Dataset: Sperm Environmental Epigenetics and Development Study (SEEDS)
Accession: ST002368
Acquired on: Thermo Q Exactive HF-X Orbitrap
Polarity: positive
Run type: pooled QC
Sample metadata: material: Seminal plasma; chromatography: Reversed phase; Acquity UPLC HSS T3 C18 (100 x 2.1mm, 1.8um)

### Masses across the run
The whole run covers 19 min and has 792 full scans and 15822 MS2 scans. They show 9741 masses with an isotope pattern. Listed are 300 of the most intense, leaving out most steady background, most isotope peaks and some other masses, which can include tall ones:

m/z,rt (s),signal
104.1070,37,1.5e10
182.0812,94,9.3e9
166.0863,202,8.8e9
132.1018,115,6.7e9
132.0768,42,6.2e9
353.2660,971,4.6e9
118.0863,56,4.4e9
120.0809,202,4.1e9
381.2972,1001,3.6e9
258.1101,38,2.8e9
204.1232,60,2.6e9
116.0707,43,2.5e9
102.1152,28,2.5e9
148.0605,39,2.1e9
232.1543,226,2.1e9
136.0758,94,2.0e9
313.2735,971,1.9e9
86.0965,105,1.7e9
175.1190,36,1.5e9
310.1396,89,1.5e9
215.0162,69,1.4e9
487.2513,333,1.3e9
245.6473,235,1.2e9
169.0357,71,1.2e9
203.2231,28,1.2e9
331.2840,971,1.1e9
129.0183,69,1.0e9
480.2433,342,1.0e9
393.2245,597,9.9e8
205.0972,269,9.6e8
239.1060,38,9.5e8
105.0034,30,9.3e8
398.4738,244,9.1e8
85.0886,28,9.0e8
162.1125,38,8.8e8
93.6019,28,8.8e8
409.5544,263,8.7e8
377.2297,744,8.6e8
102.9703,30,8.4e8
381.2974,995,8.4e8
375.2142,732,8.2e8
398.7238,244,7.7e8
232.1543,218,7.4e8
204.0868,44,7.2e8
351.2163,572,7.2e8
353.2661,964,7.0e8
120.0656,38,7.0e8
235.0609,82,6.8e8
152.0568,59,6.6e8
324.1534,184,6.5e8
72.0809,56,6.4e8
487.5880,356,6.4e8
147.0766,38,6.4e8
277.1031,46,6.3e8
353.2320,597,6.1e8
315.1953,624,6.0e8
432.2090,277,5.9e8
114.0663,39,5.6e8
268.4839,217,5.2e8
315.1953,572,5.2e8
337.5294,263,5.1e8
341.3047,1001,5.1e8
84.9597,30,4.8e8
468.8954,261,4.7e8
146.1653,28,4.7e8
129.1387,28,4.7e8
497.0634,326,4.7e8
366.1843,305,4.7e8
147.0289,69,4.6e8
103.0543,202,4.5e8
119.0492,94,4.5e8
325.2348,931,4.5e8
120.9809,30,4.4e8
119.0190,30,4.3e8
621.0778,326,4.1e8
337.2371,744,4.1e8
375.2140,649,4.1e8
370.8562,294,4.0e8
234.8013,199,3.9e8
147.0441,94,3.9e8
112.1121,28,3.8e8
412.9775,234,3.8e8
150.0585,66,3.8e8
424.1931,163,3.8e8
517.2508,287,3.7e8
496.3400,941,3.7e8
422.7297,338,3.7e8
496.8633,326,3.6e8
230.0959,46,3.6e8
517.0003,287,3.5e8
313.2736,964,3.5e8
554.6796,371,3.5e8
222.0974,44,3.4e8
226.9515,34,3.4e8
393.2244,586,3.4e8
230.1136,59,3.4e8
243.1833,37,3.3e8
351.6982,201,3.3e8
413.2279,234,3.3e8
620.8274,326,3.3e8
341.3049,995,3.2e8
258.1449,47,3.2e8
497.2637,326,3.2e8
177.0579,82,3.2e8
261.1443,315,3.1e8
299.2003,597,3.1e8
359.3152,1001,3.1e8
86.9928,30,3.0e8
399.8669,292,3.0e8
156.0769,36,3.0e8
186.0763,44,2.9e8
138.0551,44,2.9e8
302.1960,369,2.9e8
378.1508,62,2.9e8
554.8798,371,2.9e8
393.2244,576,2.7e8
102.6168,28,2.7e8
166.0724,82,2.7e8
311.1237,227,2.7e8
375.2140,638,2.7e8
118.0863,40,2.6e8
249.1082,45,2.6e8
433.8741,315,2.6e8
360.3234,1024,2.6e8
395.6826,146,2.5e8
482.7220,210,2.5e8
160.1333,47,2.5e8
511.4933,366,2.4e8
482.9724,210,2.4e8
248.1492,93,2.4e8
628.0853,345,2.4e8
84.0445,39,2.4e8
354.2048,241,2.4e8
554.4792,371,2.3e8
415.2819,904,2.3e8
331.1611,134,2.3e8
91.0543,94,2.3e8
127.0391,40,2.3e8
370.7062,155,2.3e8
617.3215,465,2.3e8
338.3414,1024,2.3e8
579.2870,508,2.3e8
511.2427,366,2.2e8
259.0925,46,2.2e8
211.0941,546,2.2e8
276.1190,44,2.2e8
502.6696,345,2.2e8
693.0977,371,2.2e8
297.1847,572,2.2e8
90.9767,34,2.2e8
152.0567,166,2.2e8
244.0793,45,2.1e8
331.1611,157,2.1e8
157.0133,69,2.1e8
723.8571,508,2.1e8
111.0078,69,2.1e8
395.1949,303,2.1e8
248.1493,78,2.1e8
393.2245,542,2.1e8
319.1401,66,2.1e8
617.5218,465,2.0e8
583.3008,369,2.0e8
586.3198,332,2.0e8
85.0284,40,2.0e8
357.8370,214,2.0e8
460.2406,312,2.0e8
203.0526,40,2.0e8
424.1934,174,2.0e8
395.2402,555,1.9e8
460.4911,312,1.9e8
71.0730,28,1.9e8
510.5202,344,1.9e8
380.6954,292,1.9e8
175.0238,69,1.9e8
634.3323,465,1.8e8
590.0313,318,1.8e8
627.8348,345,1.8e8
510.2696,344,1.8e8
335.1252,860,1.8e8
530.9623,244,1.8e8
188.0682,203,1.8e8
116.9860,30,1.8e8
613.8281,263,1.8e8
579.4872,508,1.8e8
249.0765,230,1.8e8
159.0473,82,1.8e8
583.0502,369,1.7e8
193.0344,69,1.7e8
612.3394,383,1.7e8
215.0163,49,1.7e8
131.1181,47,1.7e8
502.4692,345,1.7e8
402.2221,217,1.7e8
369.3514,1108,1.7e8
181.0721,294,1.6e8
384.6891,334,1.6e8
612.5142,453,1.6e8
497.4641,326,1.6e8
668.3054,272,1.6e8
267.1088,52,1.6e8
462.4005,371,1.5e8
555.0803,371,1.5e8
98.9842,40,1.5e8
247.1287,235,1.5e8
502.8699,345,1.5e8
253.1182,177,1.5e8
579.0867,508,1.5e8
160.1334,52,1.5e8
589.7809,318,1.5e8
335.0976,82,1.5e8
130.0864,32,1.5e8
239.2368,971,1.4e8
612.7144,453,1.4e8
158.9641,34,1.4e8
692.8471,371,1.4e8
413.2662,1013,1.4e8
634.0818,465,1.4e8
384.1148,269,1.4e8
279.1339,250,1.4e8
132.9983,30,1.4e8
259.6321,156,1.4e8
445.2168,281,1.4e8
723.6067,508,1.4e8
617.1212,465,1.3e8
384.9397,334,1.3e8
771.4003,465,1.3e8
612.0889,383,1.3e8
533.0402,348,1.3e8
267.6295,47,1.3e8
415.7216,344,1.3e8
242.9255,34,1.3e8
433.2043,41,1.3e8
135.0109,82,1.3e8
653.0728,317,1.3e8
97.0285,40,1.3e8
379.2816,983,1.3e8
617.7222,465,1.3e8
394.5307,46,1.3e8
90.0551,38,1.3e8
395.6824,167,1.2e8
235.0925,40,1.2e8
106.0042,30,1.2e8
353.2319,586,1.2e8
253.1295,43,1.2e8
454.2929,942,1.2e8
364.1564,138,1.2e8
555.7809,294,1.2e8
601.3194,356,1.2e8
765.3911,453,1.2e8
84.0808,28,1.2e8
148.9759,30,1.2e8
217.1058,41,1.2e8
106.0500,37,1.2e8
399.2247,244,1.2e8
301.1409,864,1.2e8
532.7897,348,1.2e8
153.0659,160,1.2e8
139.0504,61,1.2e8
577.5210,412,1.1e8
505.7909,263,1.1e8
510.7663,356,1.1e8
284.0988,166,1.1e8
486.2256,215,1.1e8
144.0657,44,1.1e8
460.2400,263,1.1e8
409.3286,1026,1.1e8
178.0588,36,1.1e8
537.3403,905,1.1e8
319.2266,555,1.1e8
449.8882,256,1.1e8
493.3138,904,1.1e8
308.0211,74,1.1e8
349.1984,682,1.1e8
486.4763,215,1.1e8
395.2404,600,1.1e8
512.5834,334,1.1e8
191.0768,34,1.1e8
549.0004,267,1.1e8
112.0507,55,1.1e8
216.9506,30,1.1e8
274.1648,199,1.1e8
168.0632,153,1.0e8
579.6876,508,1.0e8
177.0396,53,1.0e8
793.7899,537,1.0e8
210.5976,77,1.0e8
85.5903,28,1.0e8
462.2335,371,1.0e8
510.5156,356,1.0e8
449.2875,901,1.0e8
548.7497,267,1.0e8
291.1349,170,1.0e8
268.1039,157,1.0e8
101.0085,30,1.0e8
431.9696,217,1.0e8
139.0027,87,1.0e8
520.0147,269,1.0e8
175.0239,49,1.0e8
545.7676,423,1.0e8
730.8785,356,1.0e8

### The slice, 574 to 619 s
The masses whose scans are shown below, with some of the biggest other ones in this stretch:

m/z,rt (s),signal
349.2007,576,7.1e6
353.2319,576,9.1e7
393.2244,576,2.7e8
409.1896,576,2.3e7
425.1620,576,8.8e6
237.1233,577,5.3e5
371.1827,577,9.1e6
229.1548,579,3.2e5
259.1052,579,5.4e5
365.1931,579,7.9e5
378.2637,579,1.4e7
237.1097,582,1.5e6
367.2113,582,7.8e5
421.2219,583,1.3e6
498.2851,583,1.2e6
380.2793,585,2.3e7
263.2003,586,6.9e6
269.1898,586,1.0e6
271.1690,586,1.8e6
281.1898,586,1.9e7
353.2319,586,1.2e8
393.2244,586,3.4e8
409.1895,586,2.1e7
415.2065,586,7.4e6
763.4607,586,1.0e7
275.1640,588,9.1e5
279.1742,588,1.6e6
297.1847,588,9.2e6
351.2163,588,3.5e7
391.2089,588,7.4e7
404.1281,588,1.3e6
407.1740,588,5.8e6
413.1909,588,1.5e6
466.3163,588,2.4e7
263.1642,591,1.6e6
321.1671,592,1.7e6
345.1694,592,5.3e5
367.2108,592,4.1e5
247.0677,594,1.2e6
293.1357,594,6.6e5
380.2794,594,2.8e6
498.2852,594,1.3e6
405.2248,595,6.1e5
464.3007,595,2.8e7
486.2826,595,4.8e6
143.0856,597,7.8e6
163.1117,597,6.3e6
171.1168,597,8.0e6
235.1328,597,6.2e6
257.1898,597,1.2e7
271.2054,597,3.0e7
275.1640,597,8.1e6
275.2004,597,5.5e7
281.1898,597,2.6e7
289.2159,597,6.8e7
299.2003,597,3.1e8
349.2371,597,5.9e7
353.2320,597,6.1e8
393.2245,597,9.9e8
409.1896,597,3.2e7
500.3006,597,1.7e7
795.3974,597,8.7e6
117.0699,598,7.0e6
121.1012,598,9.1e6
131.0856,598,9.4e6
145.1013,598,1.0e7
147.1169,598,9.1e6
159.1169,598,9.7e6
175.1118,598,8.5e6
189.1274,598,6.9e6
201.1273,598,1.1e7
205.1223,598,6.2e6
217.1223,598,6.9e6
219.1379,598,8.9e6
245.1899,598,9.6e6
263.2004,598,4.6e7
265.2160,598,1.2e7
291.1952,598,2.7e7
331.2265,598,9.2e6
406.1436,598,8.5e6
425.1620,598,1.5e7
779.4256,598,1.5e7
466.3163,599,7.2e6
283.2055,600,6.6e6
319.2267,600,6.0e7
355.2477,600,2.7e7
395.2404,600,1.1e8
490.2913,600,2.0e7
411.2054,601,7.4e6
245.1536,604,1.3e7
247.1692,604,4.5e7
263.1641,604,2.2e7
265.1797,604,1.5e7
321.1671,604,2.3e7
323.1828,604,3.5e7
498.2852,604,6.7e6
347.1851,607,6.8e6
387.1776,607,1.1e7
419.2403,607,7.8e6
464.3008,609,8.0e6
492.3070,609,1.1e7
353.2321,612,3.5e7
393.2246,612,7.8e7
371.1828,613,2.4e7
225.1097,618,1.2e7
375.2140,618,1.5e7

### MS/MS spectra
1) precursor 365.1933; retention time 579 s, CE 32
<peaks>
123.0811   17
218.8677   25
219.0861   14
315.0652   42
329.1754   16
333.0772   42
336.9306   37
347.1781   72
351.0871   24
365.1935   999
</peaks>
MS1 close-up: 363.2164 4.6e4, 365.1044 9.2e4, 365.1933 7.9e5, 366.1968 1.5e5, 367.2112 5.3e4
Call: Low-mass fragments fit 123.0811 C8H11O+. Formula: undetermined. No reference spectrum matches.

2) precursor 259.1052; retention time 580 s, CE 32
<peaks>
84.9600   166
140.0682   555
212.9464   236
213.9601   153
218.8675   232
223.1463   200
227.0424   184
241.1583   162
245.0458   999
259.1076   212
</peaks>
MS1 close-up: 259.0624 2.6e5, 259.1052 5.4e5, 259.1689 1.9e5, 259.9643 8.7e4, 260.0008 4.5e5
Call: Formula: undetermined. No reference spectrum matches. The spectrum may be mixed.

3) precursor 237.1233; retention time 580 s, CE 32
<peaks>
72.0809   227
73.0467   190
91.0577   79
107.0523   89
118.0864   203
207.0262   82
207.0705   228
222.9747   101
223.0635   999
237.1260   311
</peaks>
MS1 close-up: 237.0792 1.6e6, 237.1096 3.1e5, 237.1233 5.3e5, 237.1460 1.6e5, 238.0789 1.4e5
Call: Likely siloxane background ion. (p = 0.95) The spectrum may be mixed.

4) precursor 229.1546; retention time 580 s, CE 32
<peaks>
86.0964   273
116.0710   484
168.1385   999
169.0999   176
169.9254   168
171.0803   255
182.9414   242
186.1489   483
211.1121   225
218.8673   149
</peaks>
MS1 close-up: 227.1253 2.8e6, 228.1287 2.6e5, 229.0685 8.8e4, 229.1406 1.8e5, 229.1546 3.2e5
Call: Neutral losses: HNCO to 186.1489. Low-mass fragments fit 168.1385 C10H18NO+, 116.0710 C5H10NO2+, 86.0964 C5H12N+. Tentative formulas, best first: C11H21N2O3+ 0.10. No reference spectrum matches. The spectrum may be mixed.

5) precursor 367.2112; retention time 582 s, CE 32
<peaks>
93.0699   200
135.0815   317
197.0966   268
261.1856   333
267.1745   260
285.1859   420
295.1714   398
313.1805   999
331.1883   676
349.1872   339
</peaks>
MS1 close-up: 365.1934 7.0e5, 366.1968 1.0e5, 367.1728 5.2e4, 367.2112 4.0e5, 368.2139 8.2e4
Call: C20H31O6+; most likely C20H30O6 as [M+H]+. No structure assigned. (p = 0.78).
Annotated peaks:
313.1805 = C20H25O3+ loss of 3 H2O
285.1859 = C19H25O2+
267.1745 = C19H23O+
261.1856 = C17H25O2+
197.0966 = C14H13O+
135.0815 = C9H11O+
93.0699 = C7H9+

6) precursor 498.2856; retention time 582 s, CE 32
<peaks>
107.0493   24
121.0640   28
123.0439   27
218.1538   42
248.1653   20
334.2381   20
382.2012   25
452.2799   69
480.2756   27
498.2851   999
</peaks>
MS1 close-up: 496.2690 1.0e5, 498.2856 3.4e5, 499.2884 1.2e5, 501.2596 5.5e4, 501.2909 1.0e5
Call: C29H40NO6+; most likely C29H39NO6 as [M+H]+. No structure assigned. (p = 0.75).
Annotated peaks:
498.2851 = C29H40NO6+ precursor
480.2756 = C29H38NO5+ loss of H2O
452.2799 = C28H38NO4+ loss of CH2O2
382.2012 = C23H28NO4+
334.2381 = C20H32NO3+
248.1653 = C15H22NO2+
218.1538 = C14H20NO+
123.0439 = C7H7O2+
121.0640 = C8H9O+
107.0493 = C7H7O+

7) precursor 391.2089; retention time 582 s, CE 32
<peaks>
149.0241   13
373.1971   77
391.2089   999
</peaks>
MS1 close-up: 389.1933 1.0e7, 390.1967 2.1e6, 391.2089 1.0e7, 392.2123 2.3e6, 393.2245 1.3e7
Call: Ion formula probably C20H32NaO6+.

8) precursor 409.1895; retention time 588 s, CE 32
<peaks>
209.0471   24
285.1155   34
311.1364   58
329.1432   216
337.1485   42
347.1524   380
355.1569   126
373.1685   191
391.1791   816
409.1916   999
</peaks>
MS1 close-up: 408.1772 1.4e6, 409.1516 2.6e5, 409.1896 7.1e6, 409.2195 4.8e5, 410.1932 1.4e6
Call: Likely metal adduct ion. (p = 0.63)

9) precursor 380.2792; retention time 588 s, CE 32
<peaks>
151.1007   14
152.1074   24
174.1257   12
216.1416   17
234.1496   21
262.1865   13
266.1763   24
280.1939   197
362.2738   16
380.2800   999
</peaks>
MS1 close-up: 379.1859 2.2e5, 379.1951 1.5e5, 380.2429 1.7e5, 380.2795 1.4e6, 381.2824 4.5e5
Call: Ion formula probably C22H38NO4+. This scan alone may not settle the call.

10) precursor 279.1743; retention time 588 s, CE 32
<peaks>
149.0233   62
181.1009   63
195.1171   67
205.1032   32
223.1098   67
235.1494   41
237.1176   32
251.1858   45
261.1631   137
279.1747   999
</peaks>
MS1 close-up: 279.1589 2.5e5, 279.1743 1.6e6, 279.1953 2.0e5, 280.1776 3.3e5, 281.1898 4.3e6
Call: A weak lead: FA 20:8, C20H24O2, [M+H-H2O]+. (p = 0.54).
Annotated peaks:
279.1747 = C20H23O+ precursor
261.1631 = C20H21+ loss of H2O
195.1171 = C15H15+ loss of C5H8O
181.1009 = C14H13+ loss of C6H10O

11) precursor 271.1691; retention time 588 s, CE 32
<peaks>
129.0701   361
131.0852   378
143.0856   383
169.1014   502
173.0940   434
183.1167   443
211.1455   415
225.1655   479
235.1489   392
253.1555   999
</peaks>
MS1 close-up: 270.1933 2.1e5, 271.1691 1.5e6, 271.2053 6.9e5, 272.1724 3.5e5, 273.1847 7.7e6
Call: Neutral losses: 2 H2O to 235.1489. Low-mass fragments fit 169.1014 C13H13+, 143.0856 C11H11+, 131.0852 C10H11+, 129.0701 C10H9+. Formula: undetermined. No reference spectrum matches.

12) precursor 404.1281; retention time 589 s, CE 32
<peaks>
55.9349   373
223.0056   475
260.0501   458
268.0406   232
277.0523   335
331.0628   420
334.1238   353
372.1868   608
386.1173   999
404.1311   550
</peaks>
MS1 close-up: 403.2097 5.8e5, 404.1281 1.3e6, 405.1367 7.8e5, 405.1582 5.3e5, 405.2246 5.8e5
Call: Probably not a sample metabolite as such: iron adduct ion, FeC17H31NO4Cl+. (p = 0.81)

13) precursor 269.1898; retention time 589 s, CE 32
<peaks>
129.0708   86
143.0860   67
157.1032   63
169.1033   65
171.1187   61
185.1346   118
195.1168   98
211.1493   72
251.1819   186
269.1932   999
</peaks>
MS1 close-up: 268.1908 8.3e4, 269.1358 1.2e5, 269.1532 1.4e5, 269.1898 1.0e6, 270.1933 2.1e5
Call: Low-mass fragments fit 143.0860 C11H11+. Formula: undetermined. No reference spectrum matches.

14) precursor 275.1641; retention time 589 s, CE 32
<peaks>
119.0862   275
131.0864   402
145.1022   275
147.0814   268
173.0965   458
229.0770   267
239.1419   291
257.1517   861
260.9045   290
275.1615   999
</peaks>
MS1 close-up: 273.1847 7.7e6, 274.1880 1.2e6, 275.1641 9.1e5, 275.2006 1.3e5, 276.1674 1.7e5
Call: Low-mass fragments fit 119.0862 C9H11+. Formula: undetermined. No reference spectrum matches.

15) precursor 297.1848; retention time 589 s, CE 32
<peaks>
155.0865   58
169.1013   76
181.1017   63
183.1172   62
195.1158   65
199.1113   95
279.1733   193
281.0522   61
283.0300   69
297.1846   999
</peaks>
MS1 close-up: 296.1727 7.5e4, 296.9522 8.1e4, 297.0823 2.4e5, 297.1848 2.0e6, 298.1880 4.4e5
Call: Elutes with scan 10, and together they fit one molecule, C20H24O2, as [M+H-H2O]+ there and [M+H]+ here. So this ion is probably C20H25O2+.
Annotated peaks:
297.1846 = C20H25O2+ precursor
199.1113 = C14H15O+ loss of C6H10O
183.1172 = C14H15+
181.1017 = C14H13+
169.1013 = C13H13+
155.0865 = C12H11+

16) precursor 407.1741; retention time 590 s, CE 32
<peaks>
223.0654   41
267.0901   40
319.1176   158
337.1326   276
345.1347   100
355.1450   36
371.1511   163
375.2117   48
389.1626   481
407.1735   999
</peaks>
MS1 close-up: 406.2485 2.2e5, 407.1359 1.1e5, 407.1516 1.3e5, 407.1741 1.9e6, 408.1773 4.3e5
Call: Tentative formulas, best first: C19H24FN4O5+ 0.17. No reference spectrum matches.

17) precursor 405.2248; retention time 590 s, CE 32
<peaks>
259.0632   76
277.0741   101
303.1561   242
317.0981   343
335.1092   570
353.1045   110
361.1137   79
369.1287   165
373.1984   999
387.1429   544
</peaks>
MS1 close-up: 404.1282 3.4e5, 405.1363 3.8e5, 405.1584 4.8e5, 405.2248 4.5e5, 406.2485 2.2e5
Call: Ion formula probably C21H34NaO6+. The spectrum may be mixed.

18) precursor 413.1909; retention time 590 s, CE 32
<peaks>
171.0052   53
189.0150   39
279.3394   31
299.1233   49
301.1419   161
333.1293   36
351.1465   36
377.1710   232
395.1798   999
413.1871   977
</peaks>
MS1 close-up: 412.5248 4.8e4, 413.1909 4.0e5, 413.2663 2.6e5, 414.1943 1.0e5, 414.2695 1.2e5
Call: Neutral losses: H2O to 395.1798, 2 H2O to 377.1710. Formula: undetermined. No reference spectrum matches.

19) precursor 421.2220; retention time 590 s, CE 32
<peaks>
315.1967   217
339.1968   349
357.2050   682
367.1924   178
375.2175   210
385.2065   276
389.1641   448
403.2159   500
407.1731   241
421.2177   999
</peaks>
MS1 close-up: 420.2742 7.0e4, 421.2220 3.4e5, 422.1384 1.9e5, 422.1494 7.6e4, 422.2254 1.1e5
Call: Neutral losses: CH2O2 to 375.2175. Formula: undetermined. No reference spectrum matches.

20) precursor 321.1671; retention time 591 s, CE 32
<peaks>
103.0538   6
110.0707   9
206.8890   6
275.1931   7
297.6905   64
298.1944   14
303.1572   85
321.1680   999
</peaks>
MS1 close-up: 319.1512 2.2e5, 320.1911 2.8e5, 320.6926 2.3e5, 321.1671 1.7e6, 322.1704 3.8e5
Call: Ion formula probably C16H26NaO5+. This scan alone may not settle the call. (p = 0.69).
Annotated peaks:
321.1680 = C16H26NaO5+ precursor
303.1572 = C16H24NaO4+ loss of H2O
103.0538 = C8H7+

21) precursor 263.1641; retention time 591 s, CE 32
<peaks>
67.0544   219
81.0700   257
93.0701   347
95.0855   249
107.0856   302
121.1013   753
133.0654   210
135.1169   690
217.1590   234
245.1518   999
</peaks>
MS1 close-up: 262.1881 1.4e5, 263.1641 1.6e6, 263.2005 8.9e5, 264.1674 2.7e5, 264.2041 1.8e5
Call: Composition C16H23O3+; not identified further. (p = 1.00).
Annotated peaks:
217.1590 = C15H21O+ loss of CH2O2
135.1169 = C10H15+
133.0654 = C9H9O+
121.1013 = C9H13+
107.0856 = C8H11+
95.0855 = C7H11+
93.0701 = C7H9+
81.0700 = C6H9+
67.0544 = C5H7+

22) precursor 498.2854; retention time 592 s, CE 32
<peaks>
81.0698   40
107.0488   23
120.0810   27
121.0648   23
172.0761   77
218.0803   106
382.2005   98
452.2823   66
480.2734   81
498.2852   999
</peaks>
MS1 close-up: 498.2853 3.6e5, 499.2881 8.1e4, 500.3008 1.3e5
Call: Composition C29H40NO6+; not identified further. (p = 0.98).
Annotated peaks:
498.2852 = C29H40NO6+ precursor
480.2734 = C29H38NO5+ loss of H2O
382.2005 = C23H28NO4+
172.0761 = C11H10NO+
121.0648 = C8H9O+
120.0810 = C8H10N+
107.0488 = C7H7O+
81.0698 = C6H9+

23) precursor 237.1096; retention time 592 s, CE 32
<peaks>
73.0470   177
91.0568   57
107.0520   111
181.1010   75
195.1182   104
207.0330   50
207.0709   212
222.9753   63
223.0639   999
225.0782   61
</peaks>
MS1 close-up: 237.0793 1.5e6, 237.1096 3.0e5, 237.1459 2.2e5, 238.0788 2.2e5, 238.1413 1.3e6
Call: Likely siloxane background ion. (p = 0.95) The spectrum may be mixed.

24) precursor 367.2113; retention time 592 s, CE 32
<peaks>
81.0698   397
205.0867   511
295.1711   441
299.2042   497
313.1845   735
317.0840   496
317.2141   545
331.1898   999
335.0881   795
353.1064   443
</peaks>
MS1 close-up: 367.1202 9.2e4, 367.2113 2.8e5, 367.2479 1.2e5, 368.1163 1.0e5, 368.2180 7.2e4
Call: Neutral losses: 2 H2O to 331.1898. Low-mass fragments fit 81.0698 C6H9+. Formula: undetermined. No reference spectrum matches.

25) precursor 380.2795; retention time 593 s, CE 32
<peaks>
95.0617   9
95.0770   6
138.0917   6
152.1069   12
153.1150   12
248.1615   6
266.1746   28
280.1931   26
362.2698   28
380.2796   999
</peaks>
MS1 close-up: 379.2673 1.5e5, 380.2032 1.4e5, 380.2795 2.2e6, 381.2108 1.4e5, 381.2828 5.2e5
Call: Ion formula probably C22H38NO4+. (p = 0.74).
Annotated peaks:
380.2796 = C22H38NO4+ precursor
362.2698 = C22H36NO3+ loss of H2O
266.1746 = C15H24NO3+
152.1069 = C9H14NO+
138.0917 = C8H12NO+
Candidates for C22H37NO4 [M+H]+, with the chance of each:
CN=C(CC(C)C)C1=C(O)C(O)(C(=O)CCC(C)C)C(CCC(C)C)C1=O 0.19
not listed 0.81

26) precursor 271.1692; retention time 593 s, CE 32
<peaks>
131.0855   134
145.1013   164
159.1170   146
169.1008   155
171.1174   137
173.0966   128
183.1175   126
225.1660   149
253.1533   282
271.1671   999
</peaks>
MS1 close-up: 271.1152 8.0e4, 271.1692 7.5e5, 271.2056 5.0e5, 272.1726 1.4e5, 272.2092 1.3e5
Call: Low-mass fragments fit 171.1174 C13H15+, 169.1008 C13H13+, 159.1170 C12H15+, 145.1013 C11H13+, 131.0855 C10H11+. Formula: undetermined. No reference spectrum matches.

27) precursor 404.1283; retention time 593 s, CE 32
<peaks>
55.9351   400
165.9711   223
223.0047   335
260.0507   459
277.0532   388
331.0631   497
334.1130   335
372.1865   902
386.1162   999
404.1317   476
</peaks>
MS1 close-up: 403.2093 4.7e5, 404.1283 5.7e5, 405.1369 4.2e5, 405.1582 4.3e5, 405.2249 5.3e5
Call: Probably not a sample metabolite as such: iron adduct ion, FeC17H31NO4Cl+. (p = 0.81)

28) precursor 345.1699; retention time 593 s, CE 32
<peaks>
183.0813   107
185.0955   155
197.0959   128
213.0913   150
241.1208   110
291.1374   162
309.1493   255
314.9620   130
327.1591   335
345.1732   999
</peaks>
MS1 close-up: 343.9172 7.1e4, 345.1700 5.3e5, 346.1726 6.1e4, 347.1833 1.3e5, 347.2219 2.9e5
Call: Neutral losses: H2O to 327.1591, 2 H2O to 309.1493, 3 H2O to 291.1374. Tentative formulas, best first: C20H25O5+ 0.94. Assuming C20H25O5+: assigned ions: 327.1591 C20H23O4+, 309.1493 C20H21O3+, 291.1374 C20H19O2+, 213.0913 C14H13O2+, 197.0959 C14H13O+, 185.0955 C13H13O+, 183.0813 C13H11O+. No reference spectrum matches.

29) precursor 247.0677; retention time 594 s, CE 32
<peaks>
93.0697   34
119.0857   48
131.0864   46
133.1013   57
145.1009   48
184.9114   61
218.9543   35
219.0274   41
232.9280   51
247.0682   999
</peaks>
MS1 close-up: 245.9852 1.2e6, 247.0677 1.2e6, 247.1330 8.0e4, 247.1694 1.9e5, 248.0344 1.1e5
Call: Low-mass fragments fit 93.0697 C7H9+. Formula: undetermined. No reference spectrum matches.

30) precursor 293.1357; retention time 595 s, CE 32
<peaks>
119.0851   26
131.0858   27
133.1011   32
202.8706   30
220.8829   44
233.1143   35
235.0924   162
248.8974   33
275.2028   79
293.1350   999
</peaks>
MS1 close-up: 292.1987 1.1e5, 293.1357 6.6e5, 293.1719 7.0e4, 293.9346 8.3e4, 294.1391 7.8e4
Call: Likely inorganic or metal-containing ion. This scan alone may not settle the call. (p = 0.78)

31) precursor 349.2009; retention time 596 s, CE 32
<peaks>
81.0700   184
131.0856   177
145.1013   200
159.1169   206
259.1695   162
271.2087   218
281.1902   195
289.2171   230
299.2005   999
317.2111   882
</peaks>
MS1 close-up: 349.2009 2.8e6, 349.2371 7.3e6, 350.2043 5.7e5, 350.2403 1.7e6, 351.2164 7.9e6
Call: Composition C20H29O5+; not identified further. (p = 1.00) The spectrum may be mixed.
Annotated peaks:
259.1695 = C17H23O2+ loss of C3H6O3
159.1169 = C12H15+
145.1013 = C11H13+
131.0856 = C10H11+
81.0700 = C6H9+

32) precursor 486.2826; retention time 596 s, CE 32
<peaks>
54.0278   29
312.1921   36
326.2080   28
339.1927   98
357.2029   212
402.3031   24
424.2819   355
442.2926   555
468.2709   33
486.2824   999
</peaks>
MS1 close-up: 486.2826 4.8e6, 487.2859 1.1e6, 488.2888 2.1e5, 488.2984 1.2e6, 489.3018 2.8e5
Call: C26H41NNaO6+; most likely C26H41NO6 as [M+Na]+. No structure assigned. (p = 0.83).
Annotated peaks:
486.2824 = C26H41NNaO6+ precursor
468.2709 = C26H39NNaO5+ loss of H2O
442.2926 = C25H41NNaO4+ loss of CO2
424.2819 = C25H39NNaO3+ loss of CH2O3
357.2029 = C20H30NaO4+
339.1927 = C20H28NaO3+

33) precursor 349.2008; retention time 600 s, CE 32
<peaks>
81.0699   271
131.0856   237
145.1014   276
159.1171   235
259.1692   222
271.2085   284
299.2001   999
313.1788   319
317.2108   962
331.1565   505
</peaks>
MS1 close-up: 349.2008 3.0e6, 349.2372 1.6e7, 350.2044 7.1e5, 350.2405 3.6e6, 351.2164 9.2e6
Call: C20H29O5+; most likely C20H28O5 as [M+H]+. No structure assigned. (p = 0.76) The spectrum may be mixed.
Annotated peaks:
259.1692 = C17H23O2+ loss of C3H6O3
159.1171 = C12H15+
145.1014 = C11H13+
131.0856 = C10H11+
81.0699 = C6H9+

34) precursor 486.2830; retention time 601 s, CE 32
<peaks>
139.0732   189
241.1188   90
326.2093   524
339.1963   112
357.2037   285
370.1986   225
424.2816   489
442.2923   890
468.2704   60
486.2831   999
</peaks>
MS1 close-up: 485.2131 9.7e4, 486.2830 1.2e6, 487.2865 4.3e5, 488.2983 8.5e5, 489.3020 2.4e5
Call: C26H41NNaO6+; most likely C26H41NO6 as [M+Na]+. No structure assigned. (p = 0.83).
Annotated peaks:
486.2831 = C26H41NNaO6+ precursor
442.2923 = C25H41NNaO4+ loss of CO2
424.2816 = C25H39NNaO3+ loss of CH2O3
370.1986 = C20H29NNaO4+
357.2037 = C20H30NaO4+
326.2093 = C19H29NNaO2+
139.0732 = C6H12NaO2+

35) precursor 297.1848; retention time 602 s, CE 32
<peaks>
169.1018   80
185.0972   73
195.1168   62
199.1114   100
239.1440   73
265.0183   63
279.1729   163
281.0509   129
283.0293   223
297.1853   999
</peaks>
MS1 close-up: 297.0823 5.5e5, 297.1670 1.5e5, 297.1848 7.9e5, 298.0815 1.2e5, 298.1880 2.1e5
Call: This mass peaks at the same time as that of scan 10, and together they fit one molecule, C20H24O2, as [M+H-H2O]+ there and [M+H]+ here. That would make the ion C20H25O2+.
Annotated peaks:
297.1853 = C20H25O2+ precursor
239.1440 = C17H19O+ loss of C3H6O
199.1114 = C14H15O+ loss of C6H10O
195.1168 = C15H15+
185.0972 = C13H13O+
169.1018 = C13H13+

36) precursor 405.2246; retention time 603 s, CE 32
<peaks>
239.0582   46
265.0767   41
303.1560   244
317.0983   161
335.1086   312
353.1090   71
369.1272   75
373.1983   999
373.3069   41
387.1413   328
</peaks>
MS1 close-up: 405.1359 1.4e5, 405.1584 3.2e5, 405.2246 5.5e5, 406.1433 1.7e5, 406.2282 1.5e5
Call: Ion formula probably C21H34NaO6+. (p = 0.64).
Annotated peaks:
373.1983 = C20H30NaO5+ loss of CH4O
303.1560 = C16H24NaO4+

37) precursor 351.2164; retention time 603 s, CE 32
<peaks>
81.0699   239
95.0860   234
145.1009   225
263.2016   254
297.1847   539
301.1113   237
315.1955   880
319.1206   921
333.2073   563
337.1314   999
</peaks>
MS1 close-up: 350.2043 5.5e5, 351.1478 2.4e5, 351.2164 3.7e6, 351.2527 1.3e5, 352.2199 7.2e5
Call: Composition C20H31O5+; not identified further. (p = 0.98).
Annotated peaks:
333.2073 = C20H29O4+ loss of H2O
315.1955 = C20H27O3+ loss of 2 H2O
297.1847 = C20H25O2+ loss of 3 H2O
263.2016 = C17H27O2+ loss of C3H4O3
145.1009 = C11H13+
95.0860 = C7H11+
81.0699 = C6H9+
Candidates for C20H30O5 [M+H]+, with the chance of each:
CC1(C)CCCC2(C)C1CCC1(CO)OC(C3=CC(=O)OC3O)CC12 0.08
CC1C2=CC(=O)OC2(O)CC2C1C(O)CC1C(C)(CO)CCCC21C 0.05
not listed 0.87

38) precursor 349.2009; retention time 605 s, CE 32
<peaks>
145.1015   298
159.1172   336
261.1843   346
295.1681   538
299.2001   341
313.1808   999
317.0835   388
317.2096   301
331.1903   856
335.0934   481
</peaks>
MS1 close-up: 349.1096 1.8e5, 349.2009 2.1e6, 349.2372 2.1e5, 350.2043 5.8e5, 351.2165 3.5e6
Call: C20H29O5+; most likely C20H28O5 as [M+H]+. No structure assigned. (p = 0.72).
Annotated peaks:
331.1903 = C20H27O4+ loss of H2O
313.1808 = C20H25O3+ loss of 2 H2O
261.1843 = C17H25O2+ loss of C3H4O3
159.1172 = C12H15+
145.1015 = C11H13+

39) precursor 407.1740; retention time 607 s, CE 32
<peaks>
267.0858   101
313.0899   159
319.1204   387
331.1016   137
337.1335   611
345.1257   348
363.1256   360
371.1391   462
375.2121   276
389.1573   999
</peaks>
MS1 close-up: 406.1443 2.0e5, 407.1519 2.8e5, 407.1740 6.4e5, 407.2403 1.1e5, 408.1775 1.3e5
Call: Probably not a sample metabolite as such: iron adduct ion, FeC18H34NO4Na+. (p = 0.61)

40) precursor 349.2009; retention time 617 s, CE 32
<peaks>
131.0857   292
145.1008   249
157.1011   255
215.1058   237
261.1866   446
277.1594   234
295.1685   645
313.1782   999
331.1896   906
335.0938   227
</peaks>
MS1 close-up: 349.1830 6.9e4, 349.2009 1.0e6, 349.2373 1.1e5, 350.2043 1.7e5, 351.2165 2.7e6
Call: Composition C20H29O5+; not identified further. (p = 1.00).
Annotated peaks:
331.1896 = C20H27O4+ loss of H2O
295.1685 = C20H23O2+ loss of 3 H2O
277.1594 = C20H21O+
157.1011 = C12H13+
145.1008 = C11H13+
131.0857 = C10H11+

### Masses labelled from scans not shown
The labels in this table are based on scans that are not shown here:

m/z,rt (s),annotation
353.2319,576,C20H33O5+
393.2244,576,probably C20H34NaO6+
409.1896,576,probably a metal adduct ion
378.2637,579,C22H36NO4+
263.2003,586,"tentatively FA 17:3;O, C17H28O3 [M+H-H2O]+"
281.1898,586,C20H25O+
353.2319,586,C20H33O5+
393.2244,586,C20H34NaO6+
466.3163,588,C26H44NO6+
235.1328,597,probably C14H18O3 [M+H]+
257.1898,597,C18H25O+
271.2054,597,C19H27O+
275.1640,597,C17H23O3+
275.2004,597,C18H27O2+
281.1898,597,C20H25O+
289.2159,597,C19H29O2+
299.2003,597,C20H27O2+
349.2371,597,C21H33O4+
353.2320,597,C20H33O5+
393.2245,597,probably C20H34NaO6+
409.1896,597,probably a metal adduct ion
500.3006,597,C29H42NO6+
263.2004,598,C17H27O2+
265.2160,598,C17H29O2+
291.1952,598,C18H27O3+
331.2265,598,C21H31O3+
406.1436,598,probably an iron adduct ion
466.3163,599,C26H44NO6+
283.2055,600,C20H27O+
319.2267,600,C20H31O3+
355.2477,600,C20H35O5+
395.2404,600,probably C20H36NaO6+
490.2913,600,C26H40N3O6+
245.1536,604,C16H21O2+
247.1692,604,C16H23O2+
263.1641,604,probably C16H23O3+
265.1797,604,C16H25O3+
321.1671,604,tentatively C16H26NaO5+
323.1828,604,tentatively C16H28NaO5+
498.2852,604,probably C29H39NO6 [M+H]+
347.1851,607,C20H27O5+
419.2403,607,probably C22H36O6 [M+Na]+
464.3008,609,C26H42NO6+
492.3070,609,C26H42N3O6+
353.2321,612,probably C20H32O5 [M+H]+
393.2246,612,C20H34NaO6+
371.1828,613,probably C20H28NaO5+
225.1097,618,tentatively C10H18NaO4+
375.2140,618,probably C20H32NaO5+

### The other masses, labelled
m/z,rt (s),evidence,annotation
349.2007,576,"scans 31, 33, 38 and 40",probably C20H28O5 [M+H]+ (the spectrum may be mixed)
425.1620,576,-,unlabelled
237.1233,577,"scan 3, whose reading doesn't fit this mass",unlabelled
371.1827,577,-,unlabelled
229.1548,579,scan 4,unlabelled
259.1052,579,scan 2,unlabelled
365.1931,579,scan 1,unlabelled
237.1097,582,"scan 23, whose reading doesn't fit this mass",unlabelled
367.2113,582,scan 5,probably C20H30O6 [M+H]+
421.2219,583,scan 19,unlabelled
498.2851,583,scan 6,probably C29H39NO6 [M+H]+
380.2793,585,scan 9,tentatively C22H38NO4+
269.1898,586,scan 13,unlabelled
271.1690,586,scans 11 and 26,unlabelled
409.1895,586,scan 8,probably a metal adduct ion
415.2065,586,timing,probably [M+2Na-H]+ of the molecule that gives 393.2244 (C20H34O6)
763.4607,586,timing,probably [2M+Na]+ of the molecule that gives 393.2244 (C20H34O6)
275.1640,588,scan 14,unlabelled
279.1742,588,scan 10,"tentatively FA 20:8, C20H24O2 [M+H-H2O]+"
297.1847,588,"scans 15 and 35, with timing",probably [M+H]+ of the molecule that gives 279.1742 (tentatively FA 20:8)
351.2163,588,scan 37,C20H31O5+
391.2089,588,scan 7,tentatively C20H32NaO6+
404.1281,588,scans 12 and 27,probably an iron adduct ion
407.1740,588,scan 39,probably an iron adduct ion
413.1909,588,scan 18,unlabelled
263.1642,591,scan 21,C16H23O3+
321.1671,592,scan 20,tentatively C16H26NaO5+
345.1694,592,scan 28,unlabelled
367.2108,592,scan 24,unlabelled
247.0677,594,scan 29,unlabelled
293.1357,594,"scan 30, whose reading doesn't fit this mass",unlabelled
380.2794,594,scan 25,tentatively C22H38NO4+
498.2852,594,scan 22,C29H40NO6+
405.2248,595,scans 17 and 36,tentatively C21H34NaO6+ (the spectrum may be mixed)
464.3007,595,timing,probably [M+H]+ of the molecule that gives 486.2826 (C26H41NO6)
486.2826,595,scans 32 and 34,probably C26H41NO6 [M+Na]+
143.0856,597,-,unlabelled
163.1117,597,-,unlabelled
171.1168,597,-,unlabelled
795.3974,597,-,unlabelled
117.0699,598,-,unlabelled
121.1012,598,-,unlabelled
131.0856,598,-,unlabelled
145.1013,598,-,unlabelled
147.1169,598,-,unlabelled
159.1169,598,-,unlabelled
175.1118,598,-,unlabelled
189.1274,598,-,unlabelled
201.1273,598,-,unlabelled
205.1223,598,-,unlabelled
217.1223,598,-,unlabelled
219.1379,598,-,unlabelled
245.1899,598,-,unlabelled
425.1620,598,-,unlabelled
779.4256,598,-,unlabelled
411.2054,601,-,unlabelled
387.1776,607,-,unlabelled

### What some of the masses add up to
- At 586 s, 3 masses probably come from one molecule, C20H34O6: 393.2244 [M+Na]+, 415.2065 [M+2Na-H]+ and 763.4607 [2M+Na]+.
- At 588 s, 2 masses probably come from one molecule, tentatively FA 20:8 (C20H24O2): 279.1742 [M+H-H2O]+ and 297.1847 [M+H]+.
- At 595 s, 2 masses probably come from one molecule, C26H41NO6: 486.2826 [M+Na]+ and 464.3007 [M+H]+.